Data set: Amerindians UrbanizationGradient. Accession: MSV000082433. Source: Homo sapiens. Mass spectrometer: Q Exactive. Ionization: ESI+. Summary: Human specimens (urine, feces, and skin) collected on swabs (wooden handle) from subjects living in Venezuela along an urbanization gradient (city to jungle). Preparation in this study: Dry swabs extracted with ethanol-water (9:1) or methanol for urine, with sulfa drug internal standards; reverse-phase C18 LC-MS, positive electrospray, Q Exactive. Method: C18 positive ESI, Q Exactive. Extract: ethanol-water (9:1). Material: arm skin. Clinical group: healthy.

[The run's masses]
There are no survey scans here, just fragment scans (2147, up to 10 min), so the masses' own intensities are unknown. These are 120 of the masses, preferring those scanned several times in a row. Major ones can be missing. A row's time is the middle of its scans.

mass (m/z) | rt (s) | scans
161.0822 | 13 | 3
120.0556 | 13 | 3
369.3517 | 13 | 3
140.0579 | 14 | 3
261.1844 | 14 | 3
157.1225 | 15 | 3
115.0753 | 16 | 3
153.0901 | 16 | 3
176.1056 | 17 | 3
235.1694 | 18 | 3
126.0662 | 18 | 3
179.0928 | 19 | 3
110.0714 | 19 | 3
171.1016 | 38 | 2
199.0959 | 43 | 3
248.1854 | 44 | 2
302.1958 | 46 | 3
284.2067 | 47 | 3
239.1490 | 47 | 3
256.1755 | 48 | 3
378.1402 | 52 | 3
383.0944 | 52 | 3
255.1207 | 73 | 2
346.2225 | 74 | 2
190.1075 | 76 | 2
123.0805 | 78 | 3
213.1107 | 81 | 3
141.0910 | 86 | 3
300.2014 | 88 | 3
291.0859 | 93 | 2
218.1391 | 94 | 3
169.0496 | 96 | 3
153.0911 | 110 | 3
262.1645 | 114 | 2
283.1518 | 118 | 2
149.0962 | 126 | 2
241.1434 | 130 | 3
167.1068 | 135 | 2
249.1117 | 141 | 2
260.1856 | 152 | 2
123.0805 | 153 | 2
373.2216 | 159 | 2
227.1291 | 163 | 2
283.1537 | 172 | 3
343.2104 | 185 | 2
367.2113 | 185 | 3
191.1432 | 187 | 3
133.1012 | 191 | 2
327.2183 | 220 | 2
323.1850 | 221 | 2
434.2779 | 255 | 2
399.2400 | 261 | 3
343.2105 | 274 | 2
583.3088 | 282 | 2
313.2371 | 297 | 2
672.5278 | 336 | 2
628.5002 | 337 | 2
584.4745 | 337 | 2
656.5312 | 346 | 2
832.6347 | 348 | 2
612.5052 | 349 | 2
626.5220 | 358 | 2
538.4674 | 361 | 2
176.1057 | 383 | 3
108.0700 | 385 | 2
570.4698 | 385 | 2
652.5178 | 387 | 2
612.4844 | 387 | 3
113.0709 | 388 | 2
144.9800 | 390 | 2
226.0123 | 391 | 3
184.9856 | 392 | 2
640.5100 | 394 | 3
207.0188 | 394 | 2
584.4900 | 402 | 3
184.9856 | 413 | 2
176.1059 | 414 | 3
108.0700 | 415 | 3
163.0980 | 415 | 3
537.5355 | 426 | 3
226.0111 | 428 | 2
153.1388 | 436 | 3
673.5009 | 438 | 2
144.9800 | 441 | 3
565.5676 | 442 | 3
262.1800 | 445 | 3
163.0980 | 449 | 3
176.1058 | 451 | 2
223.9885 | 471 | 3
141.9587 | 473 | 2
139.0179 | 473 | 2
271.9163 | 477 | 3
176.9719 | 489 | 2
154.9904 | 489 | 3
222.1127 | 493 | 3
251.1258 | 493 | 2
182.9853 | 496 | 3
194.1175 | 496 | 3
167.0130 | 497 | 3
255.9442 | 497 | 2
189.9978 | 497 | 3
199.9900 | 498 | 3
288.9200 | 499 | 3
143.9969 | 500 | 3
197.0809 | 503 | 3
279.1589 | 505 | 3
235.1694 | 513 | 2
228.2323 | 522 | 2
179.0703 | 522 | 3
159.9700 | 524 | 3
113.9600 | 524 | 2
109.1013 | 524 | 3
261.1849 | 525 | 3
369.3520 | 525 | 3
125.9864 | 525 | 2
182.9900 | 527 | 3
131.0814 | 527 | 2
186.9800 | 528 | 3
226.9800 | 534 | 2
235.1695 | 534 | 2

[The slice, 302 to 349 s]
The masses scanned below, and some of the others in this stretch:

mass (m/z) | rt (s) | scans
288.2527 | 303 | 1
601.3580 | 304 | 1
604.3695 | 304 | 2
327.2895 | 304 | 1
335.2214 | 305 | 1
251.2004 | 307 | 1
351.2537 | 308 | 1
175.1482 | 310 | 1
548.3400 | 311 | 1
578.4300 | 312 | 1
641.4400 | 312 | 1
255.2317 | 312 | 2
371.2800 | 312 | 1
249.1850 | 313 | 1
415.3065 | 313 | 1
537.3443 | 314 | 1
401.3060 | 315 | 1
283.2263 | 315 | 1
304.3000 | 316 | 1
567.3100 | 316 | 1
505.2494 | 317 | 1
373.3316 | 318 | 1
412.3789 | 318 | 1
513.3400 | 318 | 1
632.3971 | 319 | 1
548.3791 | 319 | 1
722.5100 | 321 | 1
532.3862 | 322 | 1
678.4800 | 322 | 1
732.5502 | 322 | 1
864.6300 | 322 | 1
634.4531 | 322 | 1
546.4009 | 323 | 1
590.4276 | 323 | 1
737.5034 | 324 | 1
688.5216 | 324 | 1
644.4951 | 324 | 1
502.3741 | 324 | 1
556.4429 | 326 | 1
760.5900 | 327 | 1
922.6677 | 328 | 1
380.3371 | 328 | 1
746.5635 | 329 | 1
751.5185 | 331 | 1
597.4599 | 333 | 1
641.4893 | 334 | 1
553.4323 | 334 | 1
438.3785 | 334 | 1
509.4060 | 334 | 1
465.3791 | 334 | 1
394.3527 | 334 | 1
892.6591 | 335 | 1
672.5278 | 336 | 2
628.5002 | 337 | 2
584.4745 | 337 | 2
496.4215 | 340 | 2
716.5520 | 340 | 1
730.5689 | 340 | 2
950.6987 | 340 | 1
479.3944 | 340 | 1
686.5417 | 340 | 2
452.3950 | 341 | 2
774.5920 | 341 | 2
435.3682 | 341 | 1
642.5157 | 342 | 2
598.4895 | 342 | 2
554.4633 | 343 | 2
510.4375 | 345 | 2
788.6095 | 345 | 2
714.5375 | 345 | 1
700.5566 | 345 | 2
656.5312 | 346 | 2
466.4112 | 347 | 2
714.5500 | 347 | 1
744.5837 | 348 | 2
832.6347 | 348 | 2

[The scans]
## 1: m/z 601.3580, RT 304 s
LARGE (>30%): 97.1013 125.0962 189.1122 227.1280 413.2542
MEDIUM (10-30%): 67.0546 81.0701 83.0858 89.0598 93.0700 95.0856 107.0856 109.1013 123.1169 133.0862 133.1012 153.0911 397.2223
Ion formula C31H53O11+; adduct and structure open. This ion alone may not settle the call. Estimated probability 0.95.
Peak assignments: 413.2542: C22H37O7+; 397.2223: C21H33O7+; 227.1280: C12H19O4+; 189.1122: C9H17O4+; 153.0911: C9H13O2+; 133.1012: C10H13+; 133.0862: C6H13O3+; 123.1169: C9H15+; 109.1013: C8H13+; 107.0856: C8H11+; 97.1013: C7H13+; 95.0856: C7H11+; 93.0700: C7H9+; 89.0598: C4H9O2+; 83.0858: C6H11+; 81.0701: C6H9+; 67.0546: C5H7+

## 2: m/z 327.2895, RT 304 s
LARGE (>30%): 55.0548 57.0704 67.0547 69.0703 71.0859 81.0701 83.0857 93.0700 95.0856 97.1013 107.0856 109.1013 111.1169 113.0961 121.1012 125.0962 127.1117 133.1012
Level 3: related to FA 18:1, with +C2H4O (+44.0262 Da). (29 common, 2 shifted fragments) So [M+H]+ of C20H38O3. The scaffold is a hypothesis.
Peak assignments: 133.1012: C10H13+; 127.1117: C8H15O+; 113.0961: C7H13O+; 111.1169: C8H15+; 109.1013: C8H13+; 107.0856: C8H11+; 97.1013: C7H13+; 95.0856: C7H11+; 93.0700: C7H9+; 83.0857: C6H11+; 81.0701: C6H9+; 71.0859: C5H11+; 69.0703: C5H9+; 67.0547: C5H7+; 57.0704: C4H9+; 55.0548: C4H7+

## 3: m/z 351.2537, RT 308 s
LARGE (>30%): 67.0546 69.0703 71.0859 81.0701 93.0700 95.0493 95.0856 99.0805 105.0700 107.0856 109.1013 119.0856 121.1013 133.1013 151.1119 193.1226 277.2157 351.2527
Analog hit: FA 18:3;O | [M+H]+ | delta +56.0262 | +C3H4O. 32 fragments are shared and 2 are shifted. Likely C21H34O4, observed as [M+H]+. The link is tentative.
Peak assignments: 351.2527: C21H35O4+ precursor; 277.2157: C18H29O2+ loss of C3H6O2; 193.1226: C12H17O2+; 151.1119: C10H15O+; 133.1013: C10H13+; 119.0856: C9H11+; 109.1013: C8H13+; 107.0856: C8H11+; 105.0700: C8H9+; 99.0805: C6H11O+; 95.0856: C7H11+; 95.0493: C6H7O+; 93.0700: C7H9+; 81.0701: C6H9+; 71.0859: C5H11+; 69.0703: C5H9+; 67.0546: C5H7+

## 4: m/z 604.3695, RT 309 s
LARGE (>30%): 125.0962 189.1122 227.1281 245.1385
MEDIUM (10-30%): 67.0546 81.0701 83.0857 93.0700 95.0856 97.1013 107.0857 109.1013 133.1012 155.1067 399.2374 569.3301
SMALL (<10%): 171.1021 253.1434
Best ion formula, uncertain: C30H54NO11+.
Peak assignments: 569.3301: C30H49O10+ loss of H2O + NH3; 399.2374: C21H35O7+; 253.1434: C14H21O4+; 245.1385: C12H21O5+; 227.1281: C12H19O4+; 189.1122: C9H17O4+; 171.1021: C9H15O3+; 155.1067: C9H15O2+; 133.1012: C10H13+; 109.1013: C8H13+; 107.0857: C8H11+; 97.1013: C7H13+; 95.0856: C7H11+; 93.0700: C7H9+; 83.0857: C6H11+; 81.0701: C6H9+; 67.0546: C5H7+

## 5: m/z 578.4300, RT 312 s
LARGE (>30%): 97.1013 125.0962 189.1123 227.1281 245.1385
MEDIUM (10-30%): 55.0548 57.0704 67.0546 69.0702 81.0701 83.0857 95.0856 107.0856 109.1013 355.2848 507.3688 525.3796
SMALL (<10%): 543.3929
Likely formula C30H56O9 ([M+NH4]+, ion C30H60NO9+). Estimated probability 1.00. Likely class: Fatty Acyls.
Peak assignments: 525.3796: C30H53O7+ loss of 2 H2O + NH3; 507.3688: C30H51O6+; 355.2848: C21H39O4+; 245.1385: C12H21O5+; 227.1281: C12H19O4+; 189.1123: C9H17O4+; 109.1013: C8H13+; 107.0856: C8H11+; 97.1013: C7H13+; 95.0856: C7H11+; 83.0857: C6H11+; 81.0701: C6H9+; 69.0702: C5H9+; 67.0546: C5H7+; 57.0704: C4H9+; 55.0548: C4H7+

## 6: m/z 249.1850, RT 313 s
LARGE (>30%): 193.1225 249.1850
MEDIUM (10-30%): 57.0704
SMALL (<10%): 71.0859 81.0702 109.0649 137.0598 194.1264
Likely 3',5'-Bis(tert-butyl)-4'-hydroxyacetophenone, CC(=O)c1cc(C(C)(C)C)c(O)c(C(C)(C)C)c1 (C16H24O2, [M+H]+). Estimated probability 0.75.
Peak assignments: 249.1850: C16H25O2+ precursor; 193.1225: C12H17O2+ loss of C4H8; 137.0598: C8H9O2+; 81.0702: C6H9+; 57.0704: C4H9+
Chance of each structure for C16H24O2 [M+H]+: 3',5'-Bis(tert-butyl)-4'-hydroxyacetophenone, CC(=O)c1cc(C(C)(C)C)c(O)c(C(C)(C)C)c1 (75%); 1-(3,5-ditert-butyl-2-hydroxyphenyl)ethanone, CC(=O)c1cc(C(C)(C)C)cc(C(C)(C)C)c1O (3%); 7-tert-butyl-2,2,8-trimethyl-3,4-dihydrochromen-6-ol, Cc1c2c(cc(O)c1C(C)(C)C)CCC(C)(C)O2 (3%); other (19%)

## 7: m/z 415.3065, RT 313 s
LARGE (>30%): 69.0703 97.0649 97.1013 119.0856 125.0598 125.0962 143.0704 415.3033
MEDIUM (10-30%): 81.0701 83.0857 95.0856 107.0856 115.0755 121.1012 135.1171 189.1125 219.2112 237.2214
Best ion formula, uncertain: C23H43O6+. This ion alone may not settle the call. Estimated probability 0.59.
Peak assignments: 415.3033: C23H43O6+ precursor; 237.2214: C16H29O+; 219.2112: C16H27+; 189.1125: C9H17O4+; 143.0704: C7H11O3+; 135.1171: C10H15+; 125.0598: C7H9O2+; 119.0856: C9H11+; 115.0755: C6H11O2+; 107.0856: C8H11+; 97.1013: C7H13+; 97.0649: C6H9O+; 95.0856: C7H11+; 83.0857: C6H11+; 81.0701: C6H9+; 69.0703: C5H9+

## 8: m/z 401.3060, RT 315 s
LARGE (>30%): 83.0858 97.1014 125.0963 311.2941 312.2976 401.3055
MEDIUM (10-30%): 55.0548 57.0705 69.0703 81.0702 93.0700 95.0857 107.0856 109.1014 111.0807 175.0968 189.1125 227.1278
Best ion formula, uncertain: C26H41O3+. Estimated probability 0.88.
Peak assignments: 401.3055: C26H41O3+ precursor; 111.0807: C7H11O+; 109.1014: C8H13+; 107.0856: C8H11+; 97.1014: C7H13+; 95.0857: C7H11+; 93.0700: C7H9+; 83.0858: C6H11+; 81.0702: C6H9+; 69.0703: C5H9+; 57.0705: C4H9+; 55.0548: C4H7+
Chance of each structure for C26H40O3 [M+H]+: Inecalcitol, CC(CC#CC(C)(C)O)C1CCC2C(=CC=C3CC(O)CC(O)C3)CCCC21C (21%); CCC(=O)CCC(C)C1CCC2C3C(=O)C=C4CC(O)CCC4(C)C3CCC12C (in silico) (5%); CC(=O)C(C)CC(C)C1CCC2C3C(=O)CC4CC(=O)CCC4(C)C3CCC12C (5%); CC=C1C(=O)C2C(CCC3(C)C(C(C)CCC=O)CCC23)C2(C)CCC(O)CC12 (4%); other (65%)

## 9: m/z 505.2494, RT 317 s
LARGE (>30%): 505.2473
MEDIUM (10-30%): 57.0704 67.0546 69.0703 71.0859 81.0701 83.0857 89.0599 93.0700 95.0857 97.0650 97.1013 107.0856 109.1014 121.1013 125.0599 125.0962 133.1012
Small ions: 133.1012 C10H13+, 109.1014 C8H13+, 107.0856 C8H11+, 97.1013 C7H13+, 97.0650 C6H9O+, 95.0857 C7H11+, 93.0700 C7H9+, 89.0599 C4H9O2+, 83.0857 C6H11+, 81.0701 C6H9+, 71.0859 C5H11+, 69.0703 C5H9+, 67.0546 C5H7+, 57.0704 C4H9+. Ranked ion formulas (unconfirmed): C20H41O14+, score 0.37.

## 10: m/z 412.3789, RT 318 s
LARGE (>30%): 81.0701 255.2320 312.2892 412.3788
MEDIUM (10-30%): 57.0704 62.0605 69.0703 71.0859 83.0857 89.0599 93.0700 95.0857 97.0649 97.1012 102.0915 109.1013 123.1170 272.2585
Best ion formula, uncertain: C25H50NO3+. Estimated probability 0.81.
Peak assignments: 412.3788: C25H50NO3+ precursor; 312.2892: C19H38NO2+; 272.2585: C16H34NO2+; 255.2320: C16H31O2+; 123.1170: C9H15+; 109.1013: C8H13+; 102.0915: C5H12NO+; 97.1012: C7H13+; 97.0649: C6H9O+; 95.0857: C7H11+; 93.0700: C7H9+; 83.0857: C6H11+; 81.0701: C6H9+; 71.0859: C5H11+; 69.0703: C5H9+; 62.0605: C2H8NO+; 57.0704: C4H9+

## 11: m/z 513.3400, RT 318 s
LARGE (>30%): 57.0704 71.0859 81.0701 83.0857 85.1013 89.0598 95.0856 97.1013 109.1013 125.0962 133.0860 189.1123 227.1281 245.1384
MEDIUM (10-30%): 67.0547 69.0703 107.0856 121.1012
Best ion formula, uncertain: C28H49O8+. This ion alone may not settle the call. Estimated probability 0.77.
Peak assignments: 245.1384: C12H21O5+; 227.1281: C12H19O4+; 189.1123: C9H17O4+; 109.1013: C8H13+; 107.0856: C8H11+; 97.1013: C7H13+; 95.0856: C7H11+; 85.1013: C6H13+; 83.0857: C6H11+; 81.0701: C6H9+; 71.0859: C5H11+; 69.0703: C5H9+; 67.0547: C5H7+; 57.0704: C4H9+

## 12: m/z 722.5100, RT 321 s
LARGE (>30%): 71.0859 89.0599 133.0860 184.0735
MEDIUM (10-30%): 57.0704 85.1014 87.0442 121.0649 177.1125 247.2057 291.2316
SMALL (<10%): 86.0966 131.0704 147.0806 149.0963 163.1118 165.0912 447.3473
Formula only (level 4): ion C41H73NO7P+; adduct uncertain.
Peak assignments: 447.3473: C28H47O4+; 291.2316: C19H31O2+; 247.2057: C17H27O+; 184.0735: C5H15NO4P+; 165.0912: C10H13O2+; 163.1118: C11H15O+; 149.0963: C10H13O+; 147.0806: C10H11O+; 131.0704: C6H11O3+; 121.0649: C8H9O+; 87.0442: C4H7O2+; 86.0966: C5H12N+; 85.1014: C6H13+; 71.0859: C5H11+; 57.0704: C4H9+

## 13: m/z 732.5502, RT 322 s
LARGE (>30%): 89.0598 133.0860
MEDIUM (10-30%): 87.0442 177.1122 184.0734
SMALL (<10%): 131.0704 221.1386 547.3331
Tentatively CCCCCCCCCCCCOCCOCCOCCOCCOCCOCCOCCOCCOCCOCCOCCOCCO or a related isomer (C36H74O13, [M+NH4]+). Estimated probability 0.59. Likely class: Organooxygen compounds.
Peak assignments: 177.1122: C8H17O4+; 133.0860: C6H13O3+; 89.0598: C4H9O2+; 87.0442: C4H7O2+

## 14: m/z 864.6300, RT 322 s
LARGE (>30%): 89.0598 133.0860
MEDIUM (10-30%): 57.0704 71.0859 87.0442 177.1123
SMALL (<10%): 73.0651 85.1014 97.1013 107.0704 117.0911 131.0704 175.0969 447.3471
Likely formula C42H86O16 ([M+NH4]+, ion C42H90NO16+). Estimated probability 0.92. Likely class: Organooxygen compounds.
Peak assignments: 447.3471: C28H47O4+; 177.1123: C8H17O4+; 133.0860: C6H13O3+; 131.0704: C6H11O3+; 117.0911: C6H13O2+; 89.0598: C4H9O2+; 87.0442: C4H7O2+; 85.1014: C6H13+; 73.0651: C4H9O+; 71.0859: C5H11+; 57.0704: C4H9+

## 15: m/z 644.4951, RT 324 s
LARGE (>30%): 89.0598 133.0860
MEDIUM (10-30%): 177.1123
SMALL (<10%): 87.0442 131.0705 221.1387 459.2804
Level 3: related to the [M+NH4]+ ion of Polidocanol, CCCCCCCCCCCCOCCOCCOCCOCCOCCOCCOCCOCCOCCO, with +C2H4O (+44.0262 Da). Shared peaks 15, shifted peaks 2. Likely C32H66O11, observed as [M+NH4]+. The scaffold is a hypothesis.
Peak assignments: 459.2804: C20H43O11+; 221.1387: C10H21O5+; 177.1123: C8H17O4+; 133.0860: C6H13O3+; 131.0705: C6H11O3+; 89.0598: C4H9O2+; 87.0442: C4H7O2+

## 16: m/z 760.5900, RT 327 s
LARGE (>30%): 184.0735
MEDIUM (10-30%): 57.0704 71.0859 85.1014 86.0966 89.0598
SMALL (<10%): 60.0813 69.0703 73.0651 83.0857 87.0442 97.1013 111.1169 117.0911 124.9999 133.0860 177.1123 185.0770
[M+H]+ of C42H82NO8P. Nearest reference: PC 34:1; the fit is partial. Compound class: phosphatidylcholine.
Peak assignments: 184.0735: C5H15NO4P+; 124.9999: C2H6O4P+; 86.0966: C5H12N+

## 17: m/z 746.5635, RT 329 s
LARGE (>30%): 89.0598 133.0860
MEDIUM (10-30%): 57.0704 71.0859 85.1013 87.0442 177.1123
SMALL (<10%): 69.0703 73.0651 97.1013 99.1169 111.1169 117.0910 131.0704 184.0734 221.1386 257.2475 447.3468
Likely formula C37H76O13 ([M+NH4]+, ion C37H80NO13+). Estimated probability 0.97. Likely class: Organooxygen compounds.
Peak assignments: 177.1123: C8H17O4+; 133.0860: C6H13O3+; 117.0910: C6H13O2+; 89.0598: C4H9O2+; 87.0442: C4H7O2+; 85.1013: C6H13+; 73.0651: C4H9O+; 71.0859: C5H11+; 57.0704: C4H9+

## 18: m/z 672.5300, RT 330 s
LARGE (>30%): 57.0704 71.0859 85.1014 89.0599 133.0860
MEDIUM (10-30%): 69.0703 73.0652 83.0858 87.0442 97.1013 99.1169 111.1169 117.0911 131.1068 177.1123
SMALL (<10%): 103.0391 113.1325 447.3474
Tentatively CCCCCCCCCCCCCCOCCOCCOCCOCCOCCOCCOCCOCCOCCOCCO or a related isomer (C34H70O11, [M+NH4]+). Estimated probability 0.57. Likely class: Organooxygen compounds.
Peak assignments: 177.1123: C8H17O4+; 133.0860: C6H13O3+; 131.1068: C7H15O2+; 117.0911: C6H13O2+; 113.1325: C8H17+; 111.1169: C8H15+; 103.0391: C4H7O3+; 99.1169: C7H15+; 97.1013: C7H13+; 89.0599: C4H9O2+; 87.0442: C4H7O2+; 85.1014: C6H13+; 83.0858: C6H11+; 73.0652: C4H9O+; 71.0859: C5H11+; 69.0703: C5H9+; 57.0704: C4H9+

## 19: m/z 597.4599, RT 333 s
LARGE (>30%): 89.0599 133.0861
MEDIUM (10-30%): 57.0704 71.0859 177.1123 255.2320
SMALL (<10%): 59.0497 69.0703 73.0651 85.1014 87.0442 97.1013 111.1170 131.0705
Ion formula C31H65O10+; adduct and structure open. Estimated probability 0.99. Likely class: Organooxygen compounds.
Peak assignments: 255.2320: C16H31O2+; 177.1123: C8H17O4+; 133.0861: C6H13O3+; 89.0599: C4H9O2+; 87.0442: C4H7O2+; 85.1014: C6H13+; 71.0859: C5H11+; 57.0704: C4H9+

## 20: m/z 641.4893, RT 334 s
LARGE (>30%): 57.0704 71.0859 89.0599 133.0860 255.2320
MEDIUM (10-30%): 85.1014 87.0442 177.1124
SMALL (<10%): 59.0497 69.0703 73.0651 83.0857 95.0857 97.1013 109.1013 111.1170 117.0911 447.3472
Small ions: 111.1170 C8H15+, 97.1013 C7H13+, 89.0599 C4H9O2+, 87.0442 C4H7O2+, 85.1014 C6H13+, 73.0651 C4H9O+, 71.0859 C5H11+, 69.0703 C5H9+, 59.0497 C3H7O+, 57.0704 C4H9+.

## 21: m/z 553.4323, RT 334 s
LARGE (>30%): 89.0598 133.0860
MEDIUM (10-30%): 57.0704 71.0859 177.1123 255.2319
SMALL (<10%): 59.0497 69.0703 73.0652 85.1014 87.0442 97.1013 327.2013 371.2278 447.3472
Likely formula C29H60O9 ([M+H]+, ion C29H61O9+). Estimated probability 0.98. Likely class: Organooxygen compounds.
Peak assignments: 255.2319: C16H31O2+; 177.1123: C8H17O4+; 133.0860: C6H13O3+; 89.0598: C4H9O2+; 87.0442: C4H7O2+; 85.1014: C6H13+; 71.0859: C5H11+; 57.0704: C4H9+
Chance of each structure for C29H60O9 [M+H]+: CCCCCCCCCCCCCOCCOCCOCCOCCOCCOCCOCCOCCO (27%); CCCCCCC(C)CCCCCOCCOCCOCCOCCOCCOCCOCCOCCO (in silico) (3%); other (70%)

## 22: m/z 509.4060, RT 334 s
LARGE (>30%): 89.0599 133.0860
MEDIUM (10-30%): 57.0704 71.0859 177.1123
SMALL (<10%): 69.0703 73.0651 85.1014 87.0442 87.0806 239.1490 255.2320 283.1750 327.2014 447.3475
Likely formula C27H56O8 ([M+H]+, ion C27H57O8+). Estimated probability 0.98. Likely class: Organooxygen compounds.
Peak assignments: 327.2014: C14H31O8+; 255.2320: C16H31O2+; 85.1014: C6H13+; 71.0859: C5H11+; 57.0704: C4H9+

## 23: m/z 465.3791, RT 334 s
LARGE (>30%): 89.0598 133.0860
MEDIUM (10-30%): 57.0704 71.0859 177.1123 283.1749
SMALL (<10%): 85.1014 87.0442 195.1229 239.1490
Likely formula C25H52O7 ([M+H]+, ion C25H53O7+). Estimated probability 0.97. Likely class: Organooxygen compounds.
Peak assignments: 283.1749: C12H27O7+; 85.1014: C6H13+; 71.0859: C5H11+; 57.0704: C4H9+
Chance of each structure for C25H52O7 [M+H]+: CCCCCCCCCCCCCOCCOCCOCCOCCOCCOCCO (18%); CCCCCCCCCCCC(C)OCCOCCOCCOCCOCCOCCO (in silico) (9%); other (73%)

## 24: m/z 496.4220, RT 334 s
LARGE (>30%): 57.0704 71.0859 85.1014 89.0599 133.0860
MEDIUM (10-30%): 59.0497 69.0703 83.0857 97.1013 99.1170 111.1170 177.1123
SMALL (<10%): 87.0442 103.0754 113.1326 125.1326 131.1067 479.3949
Likely formula C26H54O7 ([M+NH4]+, ion C26H58NO7+). Estimated probability 0.78. Likely class: Organooxygen compounds.
Peak assignments: 479.3949: C26H55O7+ loss of NH3; 131.1067: C7H15O2+; 125.1326: C9H17+; 113.1326: C8H17+; 111.1170: C8H15+; 103.0754: C5H11O2+; 99.1170: C7H15+; 97.1013: C7H13+; 87.0442: C4H7O2+; 85.1014: C6H13+; 83.0857: C6H11+; 71.0859: C5H11+; 69.0703: C5H9+; 59.0497: C3H7O+; 57.0704: C4H9+
Chance of each structure for C26H54O7 [M+NH4]+: 3,6,9,12,15,18-Hexaoxadotriacontan-1-ol, CCCCCCCCCCCCCCOCCOCCOCCOCCOCCOCCO (6%); CCCCCCCCCCCCCOCCOCCOCCOCCOCCOCCOC (4%); other (90%)

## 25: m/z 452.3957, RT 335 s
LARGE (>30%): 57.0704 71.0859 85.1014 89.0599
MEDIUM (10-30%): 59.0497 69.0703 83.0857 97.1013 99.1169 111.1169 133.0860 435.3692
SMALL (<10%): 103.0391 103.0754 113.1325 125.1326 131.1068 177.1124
Tentatively CCCCCCCCCCCCCCOCCOCCOCCOCCOCCO or a related isomer (C24H50O6, [M+NH4]+). Estimated probability 0.51. Likely class: Organooxygen compounds.
Peak assignments: 435.3692: C24H51O6+ loss of NH3; 131.1068: C7H15O2+; 125.1326: C9H17+; 113.1325: C8H17+; 111.1169: C8H15+; 103.0754: C5H11O2+; 103.0391: C4H7O3+; 99.1169: C7H15+; 97.1013: C7H13+; 85.1014: C6H13+; 83.0857: C6H11+; 71.0859: C5H11+; 69.0703: C5H9+; 59.0497: C3H7O+; 57.0704: C4H9+
Chance of each structure for C24H50O6 [M+NH4]+: CCCCCCCCCCCCCCOCCOCCOCCOCCOCCO (35%); other (65%)

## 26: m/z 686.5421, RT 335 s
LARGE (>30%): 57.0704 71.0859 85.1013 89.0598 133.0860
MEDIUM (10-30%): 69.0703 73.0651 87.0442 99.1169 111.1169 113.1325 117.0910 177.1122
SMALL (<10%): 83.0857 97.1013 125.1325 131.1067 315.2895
Tentatively CCCCCCCCCCCCCCCOCCOCCOCCOCCOCCOCCOCCOCCOCCOCCO or a related isomer (C35H72O11, [M+NH4]+). Estimated probability 0.52. Likely class: Organooxygen compounds.
Peak assignments: 315.2895: C19H39O3+; 177.1122: C8H17O4+; 133.0860: C6H13O3+; 131.1067: C7H15O2+; 125.1325: C9H17+; 117.0910: C6H13O2+; 113.1325: C8H17+; 111.1169: C8H15+; 99.1169: C7H15+; 97.1013: C7H13+; 89.0598: C4H9O2+; 87.0442: C4H7O2+; 85.1013: C6H13+; 83.0857: C6H11+; 73.0651: C4H9O+; 71.0859: C5H11+; 69.0703: C5H9+; 57.0704: C4H9+
Chance of each structure for C35H72O11 [M+NH4]+: CCCCCCCCCCCCCCCOCCOCCOCCOCCOCCOCCOCCOCCOCCOCCO (40%); other (60%)

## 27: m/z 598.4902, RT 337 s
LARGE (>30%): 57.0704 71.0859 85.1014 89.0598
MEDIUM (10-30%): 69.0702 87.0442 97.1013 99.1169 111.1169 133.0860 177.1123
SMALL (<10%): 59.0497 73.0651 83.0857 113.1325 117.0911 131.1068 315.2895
Tentatively CCCCCCCCCCCCCCCOCCOCCOCCOCCOCCOCCOCCOCCO or a related isomer (C31H64O9, [M+NH4]+). Estimated probability 0.62. Likely class: Organooxygen compounds.
Peak assignments: 315.2895: C19H39O3+; 131.1068: C7H15O2+; 117.0911: C6H13O2+; 113.1325: C8H17+; 111.1169: C8H15+; 99.1169: C7H15+; 97.1013: C7H13+; 87.0442: C4H7O2+; 85.1014: C6H13+; 83.0857: C6H11+; 73.0651: C4H9O+; 71.0859: C5H11+; 69.0702: C5H9+; 59.0497: C3H7O+; 57.0704: C4H9+

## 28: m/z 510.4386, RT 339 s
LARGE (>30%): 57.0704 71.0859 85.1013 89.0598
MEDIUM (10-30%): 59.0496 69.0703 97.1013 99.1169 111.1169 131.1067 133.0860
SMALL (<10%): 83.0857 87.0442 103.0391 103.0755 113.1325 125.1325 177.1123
Tentatively CCCCCCCCCCCCCCCOCCOCCOCCOCCOCCOCCO or a related isomer (C27H56O7, [M+NH4]+). Estimated probability 0.52. Likely class: Organooxygen compounds.
Peak assignments: 131.1067: C7H15O2+; 125.1325: C9H17+; 113.1325: C8H17+; 111.1169: C8H15+; 103.0755: C5H11O2+; 103.0391: C4H7O3+; 99.1169: C7H15+; 97.1013: C7H13+; 87.0442: C4H7O2+; 85.1013: C6H13+; 83.0857: C6H11+; 71.0859: C5H11+; 69.0703: C5H9+; 59.0496: C3H7O+; 57.0704: C4H9+
Chance of each structure for C27H56O7 [M+NH4]+: CCCCCCCCCCCCCCCOCCOCCOCCOCCOCCOCCO (36%); CCCCCCCCCCCCOCCOCCOCCOCCOCCOCCOC(C)C (5%); other (59%)

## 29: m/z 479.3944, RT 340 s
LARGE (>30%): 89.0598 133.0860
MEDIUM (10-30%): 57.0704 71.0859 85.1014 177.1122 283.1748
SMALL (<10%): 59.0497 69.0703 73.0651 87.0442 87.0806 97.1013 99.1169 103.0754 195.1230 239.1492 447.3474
Comes out with scan 24, and the two masses fit one molecule, C26H54O7, as [M+NH4]+ there and [M+H]+ here. Tentatively 3,6,9,12,15,18-Hexaoxadotriacontan-1-ol, CCCCCCCCCCCCCCOCCOCCOCCOCCOCCOCCO or a related isomer (C26H54O7, [M+H]+). Estimated probability 0.66. Likely class: Organooxygen compounds.
Peak assignments: 283.1748: C12H27O7+; 239.1492: C10H23O6+; 103.0754: C5H11O2+; 87.0806: C5H11O+; 87.0442: C4H7O2+; 85.1014: C6H13+; 71.0859: C5H11+; 69.0703: C5H9+; 59.0497: C3H7O+; 57.0704: C4H9+

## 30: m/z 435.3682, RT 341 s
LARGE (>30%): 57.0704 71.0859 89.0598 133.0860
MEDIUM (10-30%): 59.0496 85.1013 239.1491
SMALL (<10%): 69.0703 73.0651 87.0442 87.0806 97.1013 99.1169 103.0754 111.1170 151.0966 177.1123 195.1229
Appears at about the same time as scan 25, and the two masses fit one molecule, C24H50O6, as [M+NH4]+ there and [M+H]+ here. Tentatively CCCCCCCCCCCCCCOCCOCCOCCOCCOCCO or a related isomer (C24H50O6, [M+H]+). Estimated probability 0.53. Likely class: Organooxygen compounds.
Peak assignments: 239.1491: C10H23O6+; 195.1229: C8H19O5+; 151.0966: C6H15O4+; 103.0754: C5H11O2+; 99.1169: C7H15+; 97.1013: C7H13+; 87.0806: C5H11O+; 87.0442: C4H7O2+; 85.1013: C6H13+; 71.0859: C5H11+; 69.0703: C5H9+; 59.0496: C3H7O+; 57.0704: C4H9+

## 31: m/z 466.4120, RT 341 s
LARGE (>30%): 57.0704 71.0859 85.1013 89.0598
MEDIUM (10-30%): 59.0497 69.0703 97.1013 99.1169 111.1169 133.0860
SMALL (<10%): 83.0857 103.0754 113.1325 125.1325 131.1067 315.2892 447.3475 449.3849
Likely formula C25H52O6 ([M+NH4]+, ion C25H56NO6+). A better scan would help confirm this. Estimated probability 0.81.
Peak assignments: 449.3849: C25H53O6+ loss of NH3; 131.1067: C7H15O2+; 125.1325: C9H17+; 113.1325: C8H17+; 111.1169: C8H15+; 103.0754: C5H11O2+; 99.1169: C7H15+; 97.1013: C7H13+; 85.1013: C6H13+; 83.0857: C6H11+; 71.0859: C5H11+; 69.0703: C5H9+; 59.0497: C3H7O+; 57.0704: C4H9+
Chance of each structure for C25H52O6 [M+NH4]+: CCCCCCCCCCCCCCCOCCOCCOCCOCCOCCO (10%); CCCCCCCCCCCCCOCC(C)OCC(C)OCCOCCOCCO (4%); other (86%)

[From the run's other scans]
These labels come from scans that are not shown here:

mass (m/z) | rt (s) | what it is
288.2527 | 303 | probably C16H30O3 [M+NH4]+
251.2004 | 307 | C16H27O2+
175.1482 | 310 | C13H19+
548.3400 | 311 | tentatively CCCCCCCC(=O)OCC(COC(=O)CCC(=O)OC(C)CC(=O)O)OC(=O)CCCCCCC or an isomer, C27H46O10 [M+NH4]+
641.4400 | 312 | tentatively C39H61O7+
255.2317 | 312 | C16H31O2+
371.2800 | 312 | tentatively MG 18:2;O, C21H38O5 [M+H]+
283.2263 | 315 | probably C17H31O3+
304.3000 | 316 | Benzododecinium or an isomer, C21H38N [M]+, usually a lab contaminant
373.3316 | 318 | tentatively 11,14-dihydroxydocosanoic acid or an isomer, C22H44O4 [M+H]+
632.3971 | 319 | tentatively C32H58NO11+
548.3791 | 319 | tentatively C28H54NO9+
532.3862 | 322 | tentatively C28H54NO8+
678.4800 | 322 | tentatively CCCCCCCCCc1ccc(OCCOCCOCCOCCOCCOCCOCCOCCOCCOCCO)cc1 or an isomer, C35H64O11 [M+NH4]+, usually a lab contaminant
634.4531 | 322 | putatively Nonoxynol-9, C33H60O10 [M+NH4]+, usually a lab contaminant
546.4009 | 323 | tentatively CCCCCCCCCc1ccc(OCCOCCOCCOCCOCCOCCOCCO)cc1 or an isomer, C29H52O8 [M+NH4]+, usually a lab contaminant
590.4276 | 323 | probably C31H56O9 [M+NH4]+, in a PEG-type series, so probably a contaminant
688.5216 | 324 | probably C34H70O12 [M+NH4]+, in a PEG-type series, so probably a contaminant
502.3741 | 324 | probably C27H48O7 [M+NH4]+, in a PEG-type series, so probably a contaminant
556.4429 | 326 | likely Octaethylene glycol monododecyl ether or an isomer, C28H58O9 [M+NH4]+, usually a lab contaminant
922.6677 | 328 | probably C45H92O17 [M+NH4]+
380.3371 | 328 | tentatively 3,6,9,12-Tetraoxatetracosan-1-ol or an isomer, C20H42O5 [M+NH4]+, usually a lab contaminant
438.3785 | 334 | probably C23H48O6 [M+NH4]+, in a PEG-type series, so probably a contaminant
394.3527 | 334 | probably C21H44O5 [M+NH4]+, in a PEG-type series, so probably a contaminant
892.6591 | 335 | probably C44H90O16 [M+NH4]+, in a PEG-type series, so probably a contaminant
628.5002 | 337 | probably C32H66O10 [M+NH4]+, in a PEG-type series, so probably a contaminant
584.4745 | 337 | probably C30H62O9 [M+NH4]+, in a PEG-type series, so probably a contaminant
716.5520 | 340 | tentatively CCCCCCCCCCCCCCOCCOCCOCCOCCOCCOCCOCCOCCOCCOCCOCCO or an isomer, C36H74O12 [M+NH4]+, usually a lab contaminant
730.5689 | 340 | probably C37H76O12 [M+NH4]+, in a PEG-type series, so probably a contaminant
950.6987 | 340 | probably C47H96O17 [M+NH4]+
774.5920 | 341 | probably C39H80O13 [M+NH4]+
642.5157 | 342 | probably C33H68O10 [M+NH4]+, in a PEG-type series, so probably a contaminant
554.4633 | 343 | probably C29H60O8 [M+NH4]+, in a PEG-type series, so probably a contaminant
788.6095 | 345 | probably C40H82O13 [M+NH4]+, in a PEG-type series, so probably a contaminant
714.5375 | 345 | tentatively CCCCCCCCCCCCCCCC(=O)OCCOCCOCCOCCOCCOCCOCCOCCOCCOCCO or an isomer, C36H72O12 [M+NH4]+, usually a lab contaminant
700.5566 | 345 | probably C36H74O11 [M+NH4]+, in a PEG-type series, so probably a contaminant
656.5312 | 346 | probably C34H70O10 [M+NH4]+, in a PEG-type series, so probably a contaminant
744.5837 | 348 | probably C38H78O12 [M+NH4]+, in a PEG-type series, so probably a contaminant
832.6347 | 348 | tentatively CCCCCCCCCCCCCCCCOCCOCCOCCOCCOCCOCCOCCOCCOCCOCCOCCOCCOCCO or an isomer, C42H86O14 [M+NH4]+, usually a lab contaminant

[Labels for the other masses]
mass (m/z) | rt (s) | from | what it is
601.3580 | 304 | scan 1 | probably C31H53O11+
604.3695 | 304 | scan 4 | tentatively C30H54NO11+
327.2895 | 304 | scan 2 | probably C20H38O3 [M+H]+
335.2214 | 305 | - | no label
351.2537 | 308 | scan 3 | probably C21H34O4 [M+H]+
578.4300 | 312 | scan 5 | probably C30H56O9 [M+NH4]+
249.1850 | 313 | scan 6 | likely 3',5'-Bis(tert-butyl)-4'-hydroxyacetophenone, C16H24O2 [M+H]+, usually a lab contaminant
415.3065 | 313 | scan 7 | tentatively C23H43O6+
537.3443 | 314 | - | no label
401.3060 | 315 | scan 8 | tentatively C26H41O3+
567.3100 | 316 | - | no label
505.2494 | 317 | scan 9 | no label
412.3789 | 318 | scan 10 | tentatively C25H50NO3+
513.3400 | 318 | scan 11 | tentatively C28H49O8+
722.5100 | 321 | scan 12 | C41H73NO7P+
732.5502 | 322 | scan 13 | tentatively CCCCCCCCCCCCOCCOCCOCCOCCOCCOCCOCCOCCOCCOCCOCCOCCO or an isomer, C36H74O13 [M+NH4]+, usually a lab contaminant
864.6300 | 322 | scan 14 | probably C42H86O16 [M+NH4]+
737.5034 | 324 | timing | probably [M+Na]+ of the molecule that gives 732.5502 (C36H74O13), usually a lab contaminant
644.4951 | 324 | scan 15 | probably C32H66O11 [M+NH4]+, in a PEG-type series, so probably a contaminant
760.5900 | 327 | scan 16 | tentatively PC 34:1 or an isomer, C42H82NO8P [M+H]+
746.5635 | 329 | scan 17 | probably C37H76O13 [M+NH4]+
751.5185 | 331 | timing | probably [M+Na]+ of the molecule that gives 746.5635 (C37H76O13)
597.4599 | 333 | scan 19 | C31H65O10+, in a PEG-type series, so probably a contaminant
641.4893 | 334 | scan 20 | no label
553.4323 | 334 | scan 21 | probably C29H60O9 [M+H]+, in a PEG-type series, so probably a contaminant
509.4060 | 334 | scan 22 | probably C27H56O8 [M+H]+, in a PEG-type series, so probably a contaminant
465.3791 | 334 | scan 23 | probably C25H52O7 [M+H]+, in a PEG-type series, so probably a contaminant
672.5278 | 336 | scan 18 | tentatively CCCCCCCCCCCCCCOCCOCCOCCOCCOCCOCCOCCOCCOCCOCCO or an isomer, C34H70O11 [M+NH4]+, usually a lab contaminant
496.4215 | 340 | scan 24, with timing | probably [M+NH4]+ of the molecule that gives 479.3944 (tentatively 3,6,9,12,15,18-Hexaoxadotriacontan-1-ol or an isomer), usually a lab contaminant
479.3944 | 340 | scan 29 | tentatively 3,6,9,12,15,18-Hexaoxadotriacontan-1-ol or an isomer, C26H54O7 [M+H]+, usually a lab contaminant
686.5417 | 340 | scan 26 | tentatively CCCCCCCCCCCCCCCOCCOCCOCCOCCOCCOCCOCCOCCOCCOCCO or an isomer, C35H72O11 [M+NH4]+, usually a lab contaminant
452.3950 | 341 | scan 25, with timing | probably [M+NH4]+ of the molecule that gives 435.3682 (tentatively CCCCCCCCCCCCCCOCCOCCOCCOCCOCCO or an isomer), usually a lab contaminant
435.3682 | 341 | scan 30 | tentatively CCCCCCCCCCCCCCOCCOCCOCCOCCOCCO or an isomer, C24H50O6 [M+H]+, usually a lab contaminant
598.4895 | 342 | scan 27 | tentatively CCCCCCCCCCCCCCCOCCOCCOCCOCCOCCOCCOCCOCCO or an isomer, C31H64O9 [M+NH4]+, usually a lab contaminant
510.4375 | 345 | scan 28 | tentatively CCCCCCCCCCCCCCCOCCOCCOCCOCCOCCOCCO or an isomer, C27H56O7 [M+NH4]+, usually a lab contaminant
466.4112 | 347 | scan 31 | probably C25H52O6 [M+NH4]+, in a PEG-type series, so probably a contaminant
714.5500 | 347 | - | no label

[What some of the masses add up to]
- At 322 s, 2 masses probably come from one molecule, tentatively CCCCCCCCCCCCOCCOCCOCCOCCOCCOCCOCCOCCOCCOCCOCCOCCO or an isomer (C36H74O13), usually a lab contaminant: 732.5502 [M+NH4]+ and 737.5034 [M+Na]+.
- At 329 s, 2 masses probably come from one molecule, C37H76O13: 746.5635 [M+NH4]+ and 751.5185 [M+Na]+.
- At 340 s, 2 masses probably come from one molecule, tentatively 3,6,9,12,15,18-Hexaoxadotriacontan-1-ol or an isomer (C26H54O7), usually a lab contaminant: 479.3944 [M+H]+ and 496.4215 [M+NH4]+.
- At 341 s, 2 masses probably come from one molecule, tentatively CCCCCCCCCCCCCCOCCOCCOCCOCCOCCO or an isomer (C24H50O6), usually a lab contaminant: 435.3682 [M+H]+ and 452.3950 [M+NH4]+.